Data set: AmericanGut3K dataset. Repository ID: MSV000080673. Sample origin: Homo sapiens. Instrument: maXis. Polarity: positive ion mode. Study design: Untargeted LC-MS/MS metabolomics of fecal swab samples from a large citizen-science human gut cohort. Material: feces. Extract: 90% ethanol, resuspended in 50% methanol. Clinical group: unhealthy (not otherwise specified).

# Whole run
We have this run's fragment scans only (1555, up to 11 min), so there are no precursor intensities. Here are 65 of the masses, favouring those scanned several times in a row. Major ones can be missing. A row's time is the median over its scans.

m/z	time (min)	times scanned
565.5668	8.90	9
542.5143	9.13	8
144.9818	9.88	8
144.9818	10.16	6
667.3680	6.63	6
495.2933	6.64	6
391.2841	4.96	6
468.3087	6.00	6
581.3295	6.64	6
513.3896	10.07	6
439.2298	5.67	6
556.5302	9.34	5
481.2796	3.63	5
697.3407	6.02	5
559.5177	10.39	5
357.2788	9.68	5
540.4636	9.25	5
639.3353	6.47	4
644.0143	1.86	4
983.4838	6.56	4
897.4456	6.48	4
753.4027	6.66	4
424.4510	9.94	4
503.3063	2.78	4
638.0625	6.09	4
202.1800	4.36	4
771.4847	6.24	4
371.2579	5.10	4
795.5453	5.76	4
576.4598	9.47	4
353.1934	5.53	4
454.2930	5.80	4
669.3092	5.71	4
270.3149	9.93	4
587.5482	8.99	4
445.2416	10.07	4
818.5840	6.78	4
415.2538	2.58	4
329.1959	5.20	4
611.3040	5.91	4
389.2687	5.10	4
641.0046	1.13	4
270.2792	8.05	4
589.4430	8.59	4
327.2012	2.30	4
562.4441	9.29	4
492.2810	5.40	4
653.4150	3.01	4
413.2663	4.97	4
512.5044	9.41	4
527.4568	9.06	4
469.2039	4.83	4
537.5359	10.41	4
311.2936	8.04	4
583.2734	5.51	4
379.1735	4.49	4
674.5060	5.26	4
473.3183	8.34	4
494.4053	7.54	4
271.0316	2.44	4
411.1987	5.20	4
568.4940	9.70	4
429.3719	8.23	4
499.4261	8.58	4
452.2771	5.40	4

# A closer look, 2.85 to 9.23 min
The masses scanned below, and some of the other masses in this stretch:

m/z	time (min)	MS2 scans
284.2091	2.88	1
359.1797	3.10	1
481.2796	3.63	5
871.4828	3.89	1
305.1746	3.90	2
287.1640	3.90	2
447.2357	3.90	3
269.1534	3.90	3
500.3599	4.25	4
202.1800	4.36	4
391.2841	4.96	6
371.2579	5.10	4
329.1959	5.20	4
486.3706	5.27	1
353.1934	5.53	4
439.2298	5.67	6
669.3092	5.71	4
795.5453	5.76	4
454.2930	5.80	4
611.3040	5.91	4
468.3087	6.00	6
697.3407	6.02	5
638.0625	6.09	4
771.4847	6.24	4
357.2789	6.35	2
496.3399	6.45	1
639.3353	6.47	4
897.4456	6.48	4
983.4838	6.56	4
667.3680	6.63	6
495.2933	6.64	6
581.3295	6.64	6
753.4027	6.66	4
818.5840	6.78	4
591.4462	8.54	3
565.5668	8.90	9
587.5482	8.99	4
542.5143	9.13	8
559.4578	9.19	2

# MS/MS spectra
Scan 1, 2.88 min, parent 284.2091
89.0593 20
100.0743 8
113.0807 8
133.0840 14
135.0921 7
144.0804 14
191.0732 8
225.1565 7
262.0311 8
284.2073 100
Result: Not annotated.

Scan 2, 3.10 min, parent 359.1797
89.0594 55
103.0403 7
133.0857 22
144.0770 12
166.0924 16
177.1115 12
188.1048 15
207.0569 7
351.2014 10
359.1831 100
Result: Low-mass fragments fit 89.0594 C4H9O2+. Often a marker: 89.0594 (polyethylene glycol unit); isomers are possible.

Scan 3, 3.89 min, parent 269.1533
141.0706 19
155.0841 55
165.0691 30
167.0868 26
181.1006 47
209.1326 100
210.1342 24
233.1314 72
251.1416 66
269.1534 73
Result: Ion formula C18H21O2+; adduct and structure open.
Annotated peaks: 269.1534 C18H21O2+ (precursor); 251.1416 C18H19O+ loss of H2O; 233.1314 C18H17+ loss of 2 H2O; 209.1326 C16H17+ loss of C2H4O2; 181.1006 C14H13+ loss of C4H8O2; 165.0691 C13H9+

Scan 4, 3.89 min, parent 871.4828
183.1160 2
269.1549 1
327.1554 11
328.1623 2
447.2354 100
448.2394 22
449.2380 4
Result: Ion formula C46H72NaO14+; adduct and structure open.
Annotated peaks: 327.1554 C18H24NaO4+

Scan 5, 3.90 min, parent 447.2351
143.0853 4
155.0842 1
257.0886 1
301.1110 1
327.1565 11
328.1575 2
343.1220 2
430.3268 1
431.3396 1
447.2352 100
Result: [M+Na]+ of C23H36O7; a weak lead is pravastatin, CCC(C)C(=O)OC1CC(O)C=C2C=CC(C)C(CCC(O)CC(O)CC(=O)O)C21 or something close to it.
Possible structures for C23H36O7 [M+Na]+ (probability): 0.26 pravastatin, CCC(C)C(=O)OC1CC(O)C=C2C=CC(C)C(CCC(O)CC(O)CC(=O)O)C21; 0.11 CCC(C)C(=O)OC1CC=CC2=CC(O)C(C)C(CCC(O)CC(O)CC(=O)O)C21; 0.07 CCC(C)C(=O)OC1(O)CC(O)C=C2C=CC(C)C(CCCCC(O)CC(=O)O)C21; 0.05 CC(C)CC(=O)OC1CC(O)C=C2C=CC(C)C(CCC(O)CC(O)CC(=O)O)C21; 0.51 something else
Annotated peaks: 447.2352 C23H36NaO7+ (precursor); 155.0842 C12H11+; 143.0853 C11H11+

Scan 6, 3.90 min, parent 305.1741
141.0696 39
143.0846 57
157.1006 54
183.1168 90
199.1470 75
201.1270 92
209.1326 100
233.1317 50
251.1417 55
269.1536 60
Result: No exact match. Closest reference: Compactin diol lactone, CC1C=CC2=CCCC(O)C2C1CCC1CC(O)CC(=O)O1 ([M+H]+ 307.1904), shifted by -2.0157 (-H2). (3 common, 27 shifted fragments) Formula C18H24O4, [M+H]+. The link is tentative.
Annotated peaks: 269.1536 C18H21O2+ loss of 2 H2O; 251.1417 C18H19O+ loss of 3 H2O; 233.1317 C18H17+; 209.1326 C16H17+; 201.1270 C14H17O+; 199.1470 C15H19+; 183.1168 C14H15+; 157.1006 C12H13+; 143.0846 C11H11+; 141.0696 C11H9+

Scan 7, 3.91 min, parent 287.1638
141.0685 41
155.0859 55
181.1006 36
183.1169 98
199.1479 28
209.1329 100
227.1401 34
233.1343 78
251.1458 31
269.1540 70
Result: Appears at about the same time as scan 6, and together they fit one molecule, C18H24O4, as [M+H]+ there and [M+H-H2O]+ here. So this ion is probably C18H23O3+.
Annotated peaks: 269.1540 C18H21O2+ loss of H2O; 209.1329 C16H17+ loss of C2H6O3; 199.1479 C15H19+ loss of C3H4O3; 183.1169 C14H15+; 181.1006 C14H13+; 155.0859 C12H11+

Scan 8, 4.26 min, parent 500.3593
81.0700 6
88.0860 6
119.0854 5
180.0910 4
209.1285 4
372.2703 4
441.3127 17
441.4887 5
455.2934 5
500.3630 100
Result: Low-mass fragments fit 119.0854 C9H11+, 88.0860 C3H10N3+, 81.0700 C6H9+.

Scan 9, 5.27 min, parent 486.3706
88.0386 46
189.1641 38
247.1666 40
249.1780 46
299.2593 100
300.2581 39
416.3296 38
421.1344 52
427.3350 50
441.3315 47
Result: Low-mass fragments fit 88.0386 C3H6NO2+.

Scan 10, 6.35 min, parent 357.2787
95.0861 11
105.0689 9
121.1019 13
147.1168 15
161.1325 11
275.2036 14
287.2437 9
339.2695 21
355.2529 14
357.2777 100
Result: Ion formula C24H37O2+; adduct and structure open.
Annotated peaks: 357.2777 C24H37O2+ (precursor); 339.2695 C24H35O+ loss of H2O; 161.1325 C12H17+; 147.1168 C11H15+; 121.1019 C9H13+; 105.0689 C8H9+; 95.0861 C7H11+

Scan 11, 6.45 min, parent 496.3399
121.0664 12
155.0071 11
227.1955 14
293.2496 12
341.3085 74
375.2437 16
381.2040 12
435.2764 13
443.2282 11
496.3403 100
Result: Best ion formula, uncertain: C24H51NO7P+. A better scan would help confirm this.

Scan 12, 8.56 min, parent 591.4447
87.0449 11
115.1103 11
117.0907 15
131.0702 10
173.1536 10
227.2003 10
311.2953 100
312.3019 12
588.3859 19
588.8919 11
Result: C32H63O9+; most likely C32H62O9 as [M+H]+. No structure assigned.
Possible structures for C32H62O9 [M+H]+ (probability): 0.53 CCCCCCCCCCCCCCCCCC(=O)OCCOCCOCCOCCOCCOCCC(=O)OC; 0.09 CCCCCCCCCCCCCCCCCC(=O)OCCOCCOCCOCCOCCOCCOC(C)=O; 0.38 something else
Annotated peaks: 311.2953 C20H39O2+; 227.2003 C14H27O2+; 173.1536 C10H21O2+; 131.0702 C6H11O3+; 117.0907 C6H13O2+; 87.0449 C4H7O2+

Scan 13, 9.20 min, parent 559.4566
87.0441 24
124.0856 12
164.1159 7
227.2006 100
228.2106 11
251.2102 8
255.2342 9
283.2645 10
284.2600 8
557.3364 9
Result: Ion formula C32H63O7+; adduct and structure open.
Possible structures for C32H62O7 [M+H]+ (probability): 0.21 CCCCCCCCCCCC(=O)OCCOCCOCCOCCOC(=O)CCCCCCCCCCC; 0.79 something else
Annotated peaks: 227.2006 C14H27O2+; 87.0441 C4H7O2+

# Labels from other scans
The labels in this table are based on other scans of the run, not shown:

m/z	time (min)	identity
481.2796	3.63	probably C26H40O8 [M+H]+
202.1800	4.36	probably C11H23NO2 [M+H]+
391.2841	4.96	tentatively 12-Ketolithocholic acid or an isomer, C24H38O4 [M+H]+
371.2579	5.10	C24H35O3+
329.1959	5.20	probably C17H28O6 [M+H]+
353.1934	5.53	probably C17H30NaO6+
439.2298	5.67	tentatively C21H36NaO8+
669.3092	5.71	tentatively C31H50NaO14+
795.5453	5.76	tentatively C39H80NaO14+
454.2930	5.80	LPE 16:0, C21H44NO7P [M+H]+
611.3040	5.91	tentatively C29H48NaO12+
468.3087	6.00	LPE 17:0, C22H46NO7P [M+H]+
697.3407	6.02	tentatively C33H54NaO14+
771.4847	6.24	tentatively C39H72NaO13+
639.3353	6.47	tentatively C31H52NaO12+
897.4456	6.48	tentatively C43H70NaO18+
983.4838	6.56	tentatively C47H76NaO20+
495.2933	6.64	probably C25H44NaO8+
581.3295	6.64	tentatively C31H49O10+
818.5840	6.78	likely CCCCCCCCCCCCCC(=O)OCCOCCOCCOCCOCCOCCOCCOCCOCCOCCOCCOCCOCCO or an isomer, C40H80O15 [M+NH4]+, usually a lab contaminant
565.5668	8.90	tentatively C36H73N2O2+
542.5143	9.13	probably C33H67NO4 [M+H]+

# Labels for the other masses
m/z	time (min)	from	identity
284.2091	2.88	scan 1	unlabelled
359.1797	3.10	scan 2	unlabelled
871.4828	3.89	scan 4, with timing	probably [2M+Na]+ of the molecule that gives 447.2357 (tentatively pravastatin or an isomer)
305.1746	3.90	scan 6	probably C18H24O4 [M+H]+
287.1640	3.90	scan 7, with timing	probably [M+H-H2O]+ of the molecule that gives 305.1746 (C18H24O4)
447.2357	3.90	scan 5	tentatively pravastatin or an isomer, C23H36O7 [M+Na]+
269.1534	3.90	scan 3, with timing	probably [M+H-2H2O]+ of the molecule that gives 305.1746 (C18H24O4)
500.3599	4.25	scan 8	unlabelled
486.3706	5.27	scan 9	unlabelled
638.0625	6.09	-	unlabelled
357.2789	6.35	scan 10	C24H37O2+
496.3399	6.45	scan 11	tentatively C24H51NO7P+
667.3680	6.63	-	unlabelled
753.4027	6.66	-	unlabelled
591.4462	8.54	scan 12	probably C32H62O9 [M+H]+
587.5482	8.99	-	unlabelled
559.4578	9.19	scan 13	C32H63O7+

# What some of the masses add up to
- At 3.90 min, 3 masses probably come from one molecule, C18H24O4: 305.1746 [M+H]+, 287.1640 [M+H-H2O]+ and 269.1534 [M+H-2H2O]+.
- At 3.90 min, 2 masses probably come from one molecule, tentatively pravastatin or an isomer (C23H36O7): 447.2357 [M+Na]+ and 871.4828 [2M+Na]+.